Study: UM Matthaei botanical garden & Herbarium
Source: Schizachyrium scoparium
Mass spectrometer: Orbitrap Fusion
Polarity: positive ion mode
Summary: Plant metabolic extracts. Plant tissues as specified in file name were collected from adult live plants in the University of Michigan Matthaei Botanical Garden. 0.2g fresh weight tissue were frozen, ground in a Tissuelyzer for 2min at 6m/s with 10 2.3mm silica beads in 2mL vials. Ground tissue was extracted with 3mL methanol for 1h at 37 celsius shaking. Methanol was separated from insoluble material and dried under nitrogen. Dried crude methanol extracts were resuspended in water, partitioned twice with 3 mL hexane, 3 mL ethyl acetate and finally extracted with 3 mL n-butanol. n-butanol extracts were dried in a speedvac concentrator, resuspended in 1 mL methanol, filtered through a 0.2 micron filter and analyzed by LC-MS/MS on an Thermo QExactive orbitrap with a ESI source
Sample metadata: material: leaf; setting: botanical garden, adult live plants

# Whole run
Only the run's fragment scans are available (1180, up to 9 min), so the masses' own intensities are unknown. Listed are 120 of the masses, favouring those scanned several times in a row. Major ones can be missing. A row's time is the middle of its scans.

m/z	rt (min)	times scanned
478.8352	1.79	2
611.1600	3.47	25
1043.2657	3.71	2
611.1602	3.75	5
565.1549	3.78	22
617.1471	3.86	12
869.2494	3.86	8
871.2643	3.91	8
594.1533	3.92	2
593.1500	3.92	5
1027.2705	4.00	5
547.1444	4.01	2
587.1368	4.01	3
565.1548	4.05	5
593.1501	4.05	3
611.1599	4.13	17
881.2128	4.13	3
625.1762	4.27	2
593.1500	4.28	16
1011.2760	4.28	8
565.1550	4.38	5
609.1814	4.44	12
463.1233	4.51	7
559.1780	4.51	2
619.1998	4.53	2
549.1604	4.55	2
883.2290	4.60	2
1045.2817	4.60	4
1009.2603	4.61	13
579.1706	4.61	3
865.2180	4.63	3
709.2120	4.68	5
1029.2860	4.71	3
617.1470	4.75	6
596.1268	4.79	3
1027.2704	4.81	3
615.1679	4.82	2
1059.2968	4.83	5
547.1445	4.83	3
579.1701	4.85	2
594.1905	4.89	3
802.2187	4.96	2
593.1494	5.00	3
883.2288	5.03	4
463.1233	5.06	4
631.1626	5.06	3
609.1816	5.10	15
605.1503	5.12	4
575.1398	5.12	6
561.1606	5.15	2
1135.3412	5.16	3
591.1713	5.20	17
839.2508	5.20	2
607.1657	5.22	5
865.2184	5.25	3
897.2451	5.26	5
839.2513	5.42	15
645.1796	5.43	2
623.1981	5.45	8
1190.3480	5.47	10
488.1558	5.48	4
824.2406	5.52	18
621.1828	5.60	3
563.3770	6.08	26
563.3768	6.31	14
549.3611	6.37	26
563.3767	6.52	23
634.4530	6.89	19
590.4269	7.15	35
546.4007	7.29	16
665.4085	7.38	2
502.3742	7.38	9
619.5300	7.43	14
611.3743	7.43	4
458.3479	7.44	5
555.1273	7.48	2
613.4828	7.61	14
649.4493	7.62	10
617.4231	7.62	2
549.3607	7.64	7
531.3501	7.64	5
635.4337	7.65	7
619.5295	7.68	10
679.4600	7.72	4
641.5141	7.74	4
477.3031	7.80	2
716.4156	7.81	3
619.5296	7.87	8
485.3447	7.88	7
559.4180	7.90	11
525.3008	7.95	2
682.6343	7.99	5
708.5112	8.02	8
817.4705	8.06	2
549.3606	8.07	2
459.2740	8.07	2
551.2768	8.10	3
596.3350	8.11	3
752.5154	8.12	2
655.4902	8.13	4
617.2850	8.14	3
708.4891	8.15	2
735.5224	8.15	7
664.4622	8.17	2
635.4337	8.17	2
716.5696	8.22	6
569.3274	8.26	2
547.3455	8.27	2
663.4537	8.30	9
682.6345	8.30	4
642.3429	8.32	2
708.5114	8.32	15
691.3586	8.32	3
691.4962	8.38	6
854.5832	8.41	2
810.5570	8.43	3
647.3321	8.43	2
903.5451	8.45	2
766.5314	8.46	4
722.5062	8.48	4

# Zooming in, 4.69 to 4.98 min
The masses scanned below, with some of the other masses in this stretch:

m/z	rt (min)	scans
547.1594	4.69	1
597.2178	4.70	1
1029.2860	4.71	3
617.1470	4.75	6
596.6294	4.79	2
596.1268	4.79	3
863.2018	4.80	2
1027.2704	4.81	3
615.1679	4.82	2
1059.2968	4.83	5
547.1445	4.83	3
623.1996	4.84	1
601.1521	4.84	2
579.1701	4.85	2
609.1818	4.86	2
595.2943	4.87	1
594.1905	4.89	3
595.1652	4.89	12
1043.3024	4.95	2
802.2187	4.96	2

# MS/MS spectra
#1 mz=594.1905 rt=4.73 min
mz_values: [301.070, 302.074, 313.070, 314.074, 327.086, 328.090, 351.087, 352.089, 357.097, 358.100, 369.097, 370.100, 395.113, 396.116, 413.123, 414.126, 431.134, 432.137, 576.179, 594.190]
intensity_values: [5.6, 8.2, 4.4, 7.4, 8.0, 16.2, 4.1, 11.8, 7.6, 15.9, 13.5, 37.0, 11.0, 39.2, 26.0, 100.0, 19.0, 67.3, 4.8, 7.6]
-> Best ion formula, uncertain: C28H33O14+. The selected precursor is its M+1 isotope peak.

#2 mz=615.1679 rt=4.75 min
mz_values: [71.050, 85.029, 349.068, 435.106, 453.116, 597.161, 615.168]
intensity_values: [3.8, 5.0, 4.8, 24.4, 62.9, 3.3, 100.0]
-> Likely formula C28H32O14 ([M+Na]+, ion C28H32NaO14+). Class: Flavonoids.
Peak formulas, by exact mass:
- m/z 71.050 C4H7O+
- m/z 85.029 C4H5O2+
- m/z 349.068 C18H14NaO6+
- m/z 435.106 C22H20NaO8+
- m/z 453.116 C22H22NaO9+
- m/z 597.161 C28H30NaO13+ loss of H2O
- m/z 615.168 C28H32NaO14+ (precursor)

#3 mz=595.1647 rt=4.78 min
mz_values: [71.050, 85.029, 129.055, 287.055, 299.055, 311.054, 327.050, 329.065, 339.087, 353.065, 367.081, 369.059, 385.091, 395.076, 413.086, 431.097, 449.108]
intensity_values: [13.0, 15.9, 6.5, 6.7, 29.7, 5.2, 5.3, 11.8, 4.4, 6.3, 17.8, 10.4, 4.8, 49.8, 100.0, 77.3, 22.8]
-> Ion formula C27H31O15+; adduct and structure open. Class: Flavonoids.
Peak formulas, by exact mass:
- m/z 71.050 C4H7O+
- m/z 85.029 C4H5O2+
- m/z 129.055 C6H9O3+
- m/z 287.055 C15H11O6+
- m/z 299.055 C16H11O6+
- m/z 327.050 C17H11O7+
- m/z 329.065 C17H13O7+
- m/z 339.087 C19H15O6+
- m/z 353.065 C19H13O7+
- m/z 367.081 C20H15O7+
- m/z 369.059 C19H13O8+
- m/z 385.091 C20H17O8+
- m/z 413.086 C21H17O9+
- m/z 431.097 C21H19O10+
- m/z 449.108 C21H21O11+

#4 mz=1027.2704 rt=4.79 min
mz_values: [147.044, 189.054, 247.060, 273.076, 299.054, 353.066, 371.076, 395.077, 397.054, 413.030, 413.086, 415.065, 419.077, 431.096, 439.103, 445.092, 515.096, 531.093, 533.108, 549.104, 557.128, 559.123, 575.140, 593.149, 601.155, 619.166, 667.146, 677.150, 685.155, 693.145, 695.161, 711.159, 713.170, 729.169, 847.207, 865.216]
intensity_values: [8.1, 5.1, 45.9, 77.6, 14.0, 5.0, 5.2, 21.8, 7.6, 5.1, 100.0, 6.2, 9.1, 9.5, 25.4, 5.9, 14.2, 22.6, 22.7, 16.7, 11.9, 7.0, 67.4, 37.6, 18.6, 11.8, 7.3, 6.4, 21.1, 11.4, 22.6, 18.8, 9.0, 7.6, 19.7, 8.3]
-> Best ion formula, uncertain: C48H51O25+.
Peak formulas, by exact mass:
- m/z 147.044 C9H7O2+
- m/z 189.054 C11H9O3+
- m/z 247.060 C13H11O5+
- m/z 273.076 C15H13O5+
- m/z 299.054 C16H11O6+
- m/z 353.066 C19H13O7+
- m/z 371.076 C19H15O8+
- m/z 395.077 C21H15O8+
- m/z 397.054 C20H13O9+
- m/z 413.086 C21H17O9+
- m/z 415.065 C20H15O10+
- m/z 419.077 C23H15O8+
- m/z 431.096 C21H19O10+
- m/z 439.103 C23H19O9+
- m/z 445.092 C25H17O8+
- m/z 515.096 C28H19O10+
- m/z 575.140 C27H27O14+
- m/z 593.149 C27H29O15+
- m/z 601.155 C29H29O14+
- m/z 619.166 C29H31O15+
- m/z 667.146 C36H27O13+
- m/z 677.150 C34H29O15+
- m/z 685.155 C36H29O14+
- m/z 693.145 C34H29O16+
- m/z 695.161 C34H31O16+
- m/z 713.170 C34H33O17+
- m/z 729.169 C34H33O18+
- m/z 847.207 C42H39O19+
- m/z 865.216 C42H41O20+

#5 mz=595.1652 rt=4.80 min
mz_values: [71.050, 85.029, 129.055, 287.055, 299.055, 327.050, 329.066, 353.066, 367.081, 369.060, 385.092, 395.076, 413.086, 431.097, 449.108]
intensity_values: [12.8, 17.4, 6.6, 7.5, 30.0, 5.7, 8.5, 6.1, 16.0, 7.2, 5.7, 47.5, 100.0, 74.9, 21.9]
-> Ion formula C27H31O15+; adduct and structure open. Class: Flavonoids.
Peak formulas, by exact mass:
- m/z 71.050 C4H7O+
- m/z 85.029 C4H5O2+
- m/z 129.055 C6H9O3+
- m/z 287.055 C15H11O6+
- m/z 299.055 C16H11O6+
- m/z 327.050 C17H11O7+
- m/z 329.066 C17H13O7+
- m/z 353.066 C19H13O7+
- m/z 367.081 C20H15O7+
- m/z 369.060 C19H13O8+
- m/z 385.092 C20H17O8+
- m/z 413.086 C21H17O9+
- m/z 431.097 C21H19O10+
- m/z 449.108 C21H21O11+

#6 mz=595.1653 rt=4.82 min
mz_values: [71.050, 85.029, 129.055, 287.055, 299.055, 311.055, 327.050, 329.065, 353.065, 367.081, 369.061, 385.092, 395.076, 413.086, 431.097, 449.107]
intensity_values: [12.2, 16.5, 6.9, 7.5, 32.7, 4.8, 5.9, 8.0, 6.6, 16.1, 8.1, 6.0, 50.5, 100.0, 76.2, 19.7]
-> Ion formula C27H31O15+; adduct and structure open. Class: Flavonoids.
Peak formulas, by exact mass:
- m/z 71.050 C4H7O+
- m/z 85.029 C4H5O2+
- m/z 129.055 C6H9O3+
- m/z 287.055 C15H11O6+
- m/z 299.055 C16H11O6+
- m/z 311.055 C17H11O6+
- m/z 327.050 C17H11O7+
- m/z 329.065 C17H13O7+
- m/z 353.065 C19H13O7+
- m/z 367.081 C20H15O7+
- m/z 369.061 C19H13O8+
- m/z 385.092 C20H17O8+
- m/z 413.086 C21H17O9+
- m/z 431.097 C21H19O10+
- m/z 449.107 C21H21O11+

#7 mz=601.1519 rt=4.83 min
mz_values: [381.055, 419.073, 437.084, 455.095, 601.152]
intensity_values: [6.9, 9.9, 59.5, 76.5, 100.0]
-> Likely formula C27H30O14 ([M+Na]+, ion C27H30NaO14+).
Possible structures for C27H30O14 [M+Na]+ (probability):
- Isovitexin 7-O-rhamnoside, CC1OC(Oc2cc3oc(-c4ccc(O)cc4)cc(=O)c3c(O)c2C2OC(CO)C(O)C(O)C2O)C(O)C(O)C1O (6%)
- isovitexin 2''-O-rhamnoside, CC1OC(OC2C(c3c(O)cc4oc(-c5ccc(O)cc5)cc(=O)c4c3O)OC(CO)C(O)C2O)C(O)C(O)C1O (4%)
- not listed (90%)
Peak formulas, by exact mass:
- m/z 419.073 C21H16NaO8+
- m/z 437.084 C21H18NaO9+
- m/z 455.095 C21H20NaO10+
- m/z 601.152 C27H30NaO14+ (precursor)

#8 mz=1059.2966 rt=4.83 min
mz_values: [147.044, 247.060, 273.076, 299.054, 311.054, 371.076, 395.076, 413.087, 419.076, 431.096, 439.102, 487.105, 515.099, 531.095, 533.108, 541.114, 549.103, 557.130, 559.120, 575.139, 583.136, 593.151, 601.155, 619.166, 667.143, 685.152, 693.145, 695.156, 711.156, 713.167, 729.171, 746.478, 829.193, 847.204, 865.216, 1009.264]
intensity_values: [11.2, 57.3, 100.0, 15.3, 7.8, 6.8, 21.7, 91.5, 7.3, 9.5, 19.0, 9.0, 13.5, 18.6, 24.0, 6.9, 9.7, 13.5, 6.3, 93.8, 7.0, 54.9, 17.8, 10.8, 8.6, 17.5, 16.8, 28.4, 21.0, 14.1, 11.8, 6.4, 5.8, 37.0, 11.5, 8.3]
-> [M+H]+ of C49H54O26; a weak lead is O=C(C=Cc1ccc(O)cc1)C1=C(O)C2=C(OC(C(O)C(O)C(O)CO)C2C2=C(O)C(=C(O)C=Cc3ccc(O)cc3)C(=O)C(O)(C3OC(CO)C(O)C(O)C3O)C2=O)C(O)(C2OC(CO)C(O)C(CO)C2O)C1=O or something close to it.
Possible structures for C49H54O26 [M+H]+ (probability):
- O=C(C=Cc1ccc(O)cc1)C1=C(O)C2=C(OC(C(O)C(O)C(O)CO)C2C2=C(O)C(=C(O)C=Cc3ccc(O)cc3)C(=O)C(O)(C3OC(CO)C(O)C(O)C3O)C2=O)C(O)(C2OC(CO)C(O)C(CO)C2O)C1=O (36%)
- not listed (64%)
Peak formulas, by exact mass:
- m/z 147.044 C9H7O2+
- m/z 247.060 C13H11O5+
- m/z 273.076 C15H13O5+
- m/z 299.054 C16H11O6+
- m/z 311.054 C17H11O6+
- m/z 371.076 C19H15O8+
- m/z 395.076 C21H15O8+
- m/z 413.087 C21H17O9+
- m/z 419.076 C23H15O8+
- m/z 431.096 C21H19O10+
- m/z 439.102 C23H19O9+
- m/z 487.105 C27H19O9+
- m/z 515.099 C28H19O10+
- m/z 583.136 C18H31O21+
- m/z 593.151 C27H29O15+
- m/z 601.155 C29H29O14+
- m/z 619.166 C29H31O15+
- m/z 685.152 C36H29O14+
- m/z 693.145 C34H29O16+
- m/z 711.156 C34H31O17+
- m/z 729.171 C27H37O23+
- m/z 829.193 C31H41O26+
- m/z 847.204 C42H39O19+
- m/z 865.216 C42H41O20+
- m/z 1009.264 C48H49O24+

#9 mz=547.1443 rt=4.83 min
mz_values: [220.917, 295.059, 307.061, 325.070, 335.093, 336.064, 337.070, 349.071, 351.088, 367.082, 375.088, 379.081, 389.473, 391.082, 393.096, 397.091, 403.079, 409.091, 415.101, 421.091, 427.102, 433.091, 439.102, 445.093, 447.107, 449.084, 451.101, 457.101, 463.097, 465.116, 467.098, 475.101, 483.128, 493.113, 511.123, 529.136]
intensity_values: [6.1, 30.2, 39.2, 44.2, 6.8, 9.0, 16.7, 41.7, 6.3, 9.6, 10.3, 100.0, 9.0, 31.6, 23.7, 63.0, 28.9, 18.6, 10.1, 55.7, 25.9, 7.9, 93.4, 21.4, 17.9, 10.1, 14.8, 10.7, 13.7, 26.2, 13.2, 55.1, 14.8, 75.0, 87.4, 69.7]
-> Ion formula C26H27O13+; adduct and structure open. Class: Flavonoids.
Peak formulas, by exact mass:
- m/z 295.059 C17H11O5+
- m/z 307.061 C18H11O5+
- m/z 325.070 C18H13O6+
- m/z 335.093 C20H15O5+
- m/z 337.070 C19H13O6+
- m/z 349.071 C20H13O6+
- m/z 351.088 C20H15O6+
- m/z 367.082 C20H15O7+
- m/z 379.081 C21H15O7+
- m/z 393.096 C22H17O7+
- m/z 397.091 C21H17O8+
- m/z 409.091 C22H17O8+
- m/z 415.101 C21H19O9+
- m/z 421.091 C23H17O8+
- m/z 427.102 C22H19O9+
- m/z 433.091 C24H17O8+
- m/z 439.102 C23H19O9+
- m/z 445.093 C25H17O8+
- m/z 447.107 C25H19O8+
- m/z 451.101 C24H19O9+
- m/z 465.116 C25H21O9+
- m/z 467.098 C24H19O10+
- m/z 475.101 C26H19O9+
- m/z 483.128 C25H23O10+ loss of CH2O2 + H2O
- m/z 493.113 C26H21O10+ loss of 3 H2O
- m/z 511.123 C26H23O11+ loss of 2 H2O
- m/z 529.136 C26H25O12+ loss of H2O

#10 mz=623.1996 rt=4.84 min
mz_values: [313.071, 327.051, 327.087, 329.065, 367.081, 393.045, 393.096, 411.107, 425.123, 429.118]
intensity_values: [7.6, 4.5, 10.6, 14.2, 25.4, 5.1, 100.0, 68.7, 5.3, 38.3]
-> Likely formula C29H34O15 ([M+H]+, ion C29H35O15+). Class: Flavonoids.
Peak formulas, by exact mass:
- m/z 313.071 C17H13O6+
- m/z 327.051 C17H11O7+
- m/z 327.087 C18H15O6+
- m/z 329.065 C17H13O7+
- m/z 367.081 C20H15O7+
- m/z 393.045 C17H13O11+
- m/z 411.107 C22H19O8+
- m/z 425.123 C23H21O8+
- m/z 429.118 C22H21O9+

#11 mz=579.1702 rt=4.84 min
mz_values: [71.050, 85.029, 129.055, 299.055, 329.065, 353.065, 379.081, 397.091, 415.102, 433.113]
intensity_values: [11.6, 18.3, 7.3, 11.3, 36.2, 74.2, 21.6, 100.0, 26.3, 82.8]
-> Elutes with scan 7, and together they fit one molecule, C27H30O14, as [M+Na]+ there and [M+H]+ here. [M+H]+ of C27H30O14; a weak lead is CC1OC(OC2C(c3c(O)cc4oc(-c5ccc(O)c(O)c5)cc(=O)c4c3O)OC(C)C(O)C2O)C(O)C(O)C1O or something close to it. Class: Flavonoids.
Possible structures for C27H30O14 [M+H]+ (probability):
- CC1OC(OC2C(c3c(O)cc4oc(-c5ccc(O)c(O)c5)cc(=O)c4c3O)OC(C)C(O)C2O)C(O)C(O)C1O (24%)
- not listed (76%)
Peak formulas, by exact mass:
- m/z 71.050 C4H7O+
- m/z 85.029 C4H5O2+
- m/z 129.055 C6H9O3+
- m/z 299.055 C16H11O6+
- m/z 329.065 C17H13O7+
- m/z 353.065 C19H13O7+
- m/z 397.091 C21H17O8+
- m/z 415.102 C21H19O9+
- m/z 433.113 C21H21O10+

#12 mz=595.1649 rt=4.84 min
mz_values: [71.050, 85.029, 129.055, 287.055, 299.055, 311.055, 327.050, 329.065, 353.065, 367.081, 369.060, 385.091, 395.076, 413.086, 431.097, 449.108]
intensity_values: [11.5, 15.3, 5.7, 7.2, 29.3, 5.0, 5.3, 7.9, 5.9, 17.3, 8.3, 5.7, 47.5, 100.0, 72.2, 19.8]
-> Ion formula C27H31O15+; adduct and structure open. Class: Flavonoids.
Peak formulas, by exact mass:
- m/z 71.050 C4H7O+
- m/z 85.029 C4H5O2+
- m/z 129.055 C6H9O3+
- m/z 287.055 C15H11O6+
- m/z 299.055 C16H11O6+
- m/z 311.055 C17H11O6+
- m/z 327.050 C17H11O7+
- m/z 329.065 C17H13O7+
- m/z 353.065 C19H13O7+
- m/z 367.081 C20H15O7+
- m/z 369.060 C19H13O8+
- m/z 385.091 C20H17O8+
- m/z 413.086 C21H17O9+
- m/z 431.097 C21H19O10+
- m/z 449.108 C21H21O11+

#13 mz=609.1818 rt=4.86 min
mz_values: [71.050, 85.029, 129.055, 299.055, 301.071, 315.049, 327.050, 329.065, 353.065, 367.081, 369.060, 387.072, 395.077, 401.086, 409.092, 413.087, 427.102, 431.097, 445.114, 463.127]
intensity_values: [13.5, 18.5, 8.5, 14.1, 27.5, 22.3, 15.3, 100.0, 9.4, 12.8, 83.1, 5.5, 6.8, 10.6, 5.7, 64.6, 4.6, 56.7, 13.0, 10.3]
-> Likely formula C28H32O15 ([M+H]+, ion C28H33O15+).
Peak formulas, by exact mass:
- m/z 71.050 C4H7O+
- m/z 85.029 C4H5O2+
- m/z 129.055 C6H9O3+
- m/z 299.055 C16H11O6+
- m/z 301.071 C16H13O6+
- m/z 315.049 C16H11O7+
- m/z 327.050 C17H11O7+
- m/z 329.065 C17H13O7+
- m/z 353.065 C19H13O7+
- m/z 367.081 C20H15O7+
- m/z 369.060 C19H13O8+
- m/z 387.072 C19H15O9+
- m/z 401.086 C20H17O9+
- m/z 413.087 C21H17O9+
- m/z 427.102 C22H19O9+
- m/z 431.097 C21H19O10+
- m/z 445.114 C22H21O10+

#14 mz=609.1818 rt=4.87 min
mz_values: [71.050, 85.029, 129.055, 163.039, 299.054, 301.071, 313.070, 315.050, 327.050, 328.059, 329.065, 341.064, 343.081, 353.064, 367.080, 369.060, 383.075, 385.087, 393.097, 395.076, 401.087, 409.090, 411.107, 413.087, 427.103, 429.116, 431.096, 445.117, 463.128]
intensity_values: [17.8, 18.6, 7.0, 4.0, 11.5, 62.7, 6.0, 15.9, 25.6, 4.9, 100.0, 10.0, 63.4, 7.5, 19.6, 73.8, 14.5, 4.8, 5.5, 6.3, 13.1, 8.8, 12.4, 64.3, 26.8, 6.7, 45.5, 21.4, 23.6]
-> Likely formula C28H32O15 ([M+H]+, ion C28H33O15+).
Peak formulas, by exact mass:
- m/z 71.050 C4H7O+
- m/z 85.029 C4H5O2+
- m/z 129.055 C6H9O3+
- m/z 163.039 C9H7O3+
- m/z 299.054 C16H11O6+
- m/z 301.071 C16H13O6+
- m/z 313.070 C17H13O6+
- m/z 315.050 C16H11O7+
- m/z 327.050 C17H11O7+
- m/z 329.065 C17H13O7+
- m/z 343.081 C18H15O7+
- m/z 367.080 C20H15O7+
- m/z 369.060 C19H13O8+
- m/z 383.075 C20H15O8+
- m/z 401.087 C20H17O9+
- m/z 411.107 C22H19O8+
- m/z 413.087 C21H17O9+
- m/z 427.103 C22H19O9+
- m/z 431.096 C21H19O10+

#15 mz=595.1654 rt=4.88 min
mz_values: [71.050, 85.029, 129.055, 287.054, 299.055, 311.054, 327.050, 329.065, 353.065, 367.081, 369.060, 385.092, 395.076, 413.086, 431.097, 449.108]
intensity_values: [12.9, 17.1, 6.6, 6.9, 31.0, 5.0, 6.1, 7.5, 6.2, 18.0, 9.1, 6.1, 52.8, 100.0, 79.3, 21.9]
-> Ion formula C27H31O15+; adduct and structure open. Class: Flavonoids.
Peak formulas, by exact mass:
- m/z 71.050 C4H7O+
- m/z 85.029 C4H5O2+
- m/z 129.055 C6H9O3+
- m/z 287.054 C15H11O6+
- m/z 299.055 C16H11O6+
- m/z 311.054 C17H11O6+
- m/z 327.050 C17H11O7+
- m/z 329.065 C17H13O7+
- m/z 353.065 C19H13O7+
- m/z 367.081 C20H15O7+
- m/z 369.060 C19H13O8+
- m/z 385.092 C20H17O8+
- m/z 413.086 C21H17O9+
- m/z 431.097 C21H19O10+
- m/z 449.108 C21H21O11+

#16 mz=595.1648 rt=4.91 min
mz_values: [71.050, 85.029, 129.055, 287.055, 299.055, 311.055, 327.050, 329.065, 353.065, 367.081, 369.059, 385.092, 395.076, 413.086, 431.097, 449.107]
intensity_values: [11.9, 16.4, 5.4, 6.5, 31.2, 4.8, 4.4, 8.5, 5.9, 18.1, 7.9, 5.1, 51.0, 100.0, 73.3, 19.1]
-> Ion formula C27H31O15+; adduct and structure open. Class: Flavonoids.
Peak formulas, by exact mass:
- m/z 71.050 C4H7O+
- m/z 85.029 C4H5O2+
- m/z 129.055 C6H9O3+
- m/z 287.055 C15H11O6+
- m/z 299.055 C16H11O6+
- m/z 311.055 C17H11O6+
- m/z 327.050 C17H11O7+
- m/z 329.065 C17H13O7+
- m/z 353.065 C19H13O7+
- m/z 367.081 C20H15O7+
- m/z 369.059 C19H13O8+
- m/z 385.092 C20H17O8+
- m/z 413.086 C21H17O9+
- m/z 431.097 C21H19O10+
- m/z 449.107 C21H21O11+

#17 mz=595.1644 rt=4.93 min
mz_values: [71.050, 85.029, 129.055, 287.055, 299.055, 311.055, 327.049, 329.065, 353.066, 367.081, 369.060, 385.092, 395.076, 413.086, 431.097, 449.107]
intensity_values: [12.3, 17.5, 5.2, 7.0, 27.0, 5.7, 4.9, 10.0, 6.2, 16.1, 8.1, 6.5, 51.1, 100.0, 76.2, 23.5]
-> Ion formula C27H31O15+; adduct and structure open. Class: Flavonoids.
Peak formulas, by exact mass:
- m/z 71.050 C4H7O+
- m/z 85.029 C4H5O2+
- m/z 129.055 C6H9O3+
- m/z 287.055 C15H11O6+
- m/z 299.055 C16H11O6+
- m/z 311.055 C17H11O6+
- m/z 327.049 C17H11O7+
- m/z 329.065 C17H13O7+
- m/z 353.066 C19H13O7+
- m/z 367.081 C20H15O7+
- m/z 369.060 C19H13O8+
- m/z 385.092 C20H17O8+
- m/z 413.086 C21H17O9+
- m/z 431.097 C21H19O10+
- m/z 449.107 C21H21O11+

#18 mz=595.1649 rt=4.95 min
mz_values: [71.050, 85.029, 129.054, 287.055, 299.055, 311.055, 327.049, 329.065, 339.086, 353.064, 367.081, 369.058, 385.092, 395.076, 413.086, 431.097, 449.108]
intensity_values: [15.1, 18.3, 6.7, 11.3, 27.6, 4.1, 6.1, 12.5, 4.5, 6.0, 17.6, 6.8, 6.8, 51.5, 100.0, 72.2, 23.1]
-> Ion formula C27H31O15+; adduct and structure open. Class: Flavonoids.
Peak formulas, by exact mass:
- m/z 71.050 C4H7O+
- m/z 85.029 C4H5O2+
- m/z 129.054 C6H9O3+
- m/z 287.055 C15H11O6+
- m/z 299.055 C16H11O6+
- m/z 311.055 C17H11O6+
- m/z 327.049 C17H11O7+
- m/z 329.065 C17H13O7+
- m/z 339.086 C19H15O6+
- m/z 353.064 C19H13O7+
- m/z 367.081 C20H15O7+
- m/z 385.092 C20H17O8+
- m/z 413.086 C21H17O9+
- m/z 431.097 C21H19O10+
- m/z 449.108 C21H21O11+

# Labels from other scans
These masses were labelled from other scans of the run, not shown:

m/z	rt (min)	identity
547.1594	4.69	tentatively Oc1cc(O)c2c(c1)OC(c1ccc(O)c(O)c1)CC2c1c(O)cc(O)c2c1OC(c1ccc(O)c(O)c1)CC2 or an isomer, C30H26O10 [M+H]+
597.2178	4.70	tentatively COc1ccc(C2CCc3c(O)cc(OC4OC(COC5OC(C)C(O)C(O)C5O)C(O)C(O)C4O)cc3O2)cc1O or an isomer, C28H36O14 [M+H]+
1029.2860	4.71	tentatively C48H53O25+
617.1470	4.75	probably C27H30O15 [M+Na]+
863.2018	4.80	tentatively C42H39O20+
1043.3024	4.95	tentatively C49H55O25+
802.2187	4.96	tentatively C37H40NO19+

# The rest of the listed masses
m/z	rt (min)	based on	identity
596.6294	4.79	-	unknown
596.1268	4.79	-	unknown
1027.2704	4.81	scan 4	tentatively C48H51O25+
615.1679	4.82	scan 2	probably C28H32O14 [M+Na]+
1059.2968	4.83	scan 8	tentatively O=C(C=Cc1ccc(O)cc1)C1=C(O)C2=C(OC(C(O)C(O)C(O)CO)C2C2=C(O)C(=C(O)C=Cc3ccc(O)cc3)C(=O)C(O)(C3OC(CO)C(O)C(O)C3O)C2=O)C(O)(C2OC(CO)C(O)C(CO)C2O)C1=O or an isomer, C49H54O26 [M+H]+
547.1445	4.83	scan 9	C26H27O13+
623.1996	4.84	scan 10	probably C29H34O15 [M+H]+
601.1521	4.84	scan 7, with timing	probably [M+Na]+ of the molecule that gives 579.1701 (C27H30O14)
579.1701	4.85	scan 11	tentatively CC1OC(OC2C(c3c(O)cc4oc(-c5ccc(O)c(O)c5)cc(=O)c4c3O)OC(C)C(O)C2O)C(O)C(O)C1O or an isomer, C27H30O14 [M+H]+
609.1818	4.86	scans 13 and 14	probably C28H32O15 [M+H]+
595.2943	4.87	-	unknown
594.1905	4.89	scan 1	perhaps an isotope peak of C28H33O14+
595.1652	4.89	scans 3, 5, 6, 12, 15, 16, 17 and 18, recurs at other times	C27H31O15+ (perhaps background, or a peak's tail)

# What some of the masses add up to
- At 4.85 min, 2 masses probably come from one molecule, tentatively CC1OC(OC2C(c3c(O)cc4oc(-c5ccc(O)c(O)c5)cc(=O)c4c3O)OC(C)C(O)C2O)C(O)C(O)C1O or an isomer (C27H30O14): 579.1701 [M+H]+ and 601.1521 [M+Na]+.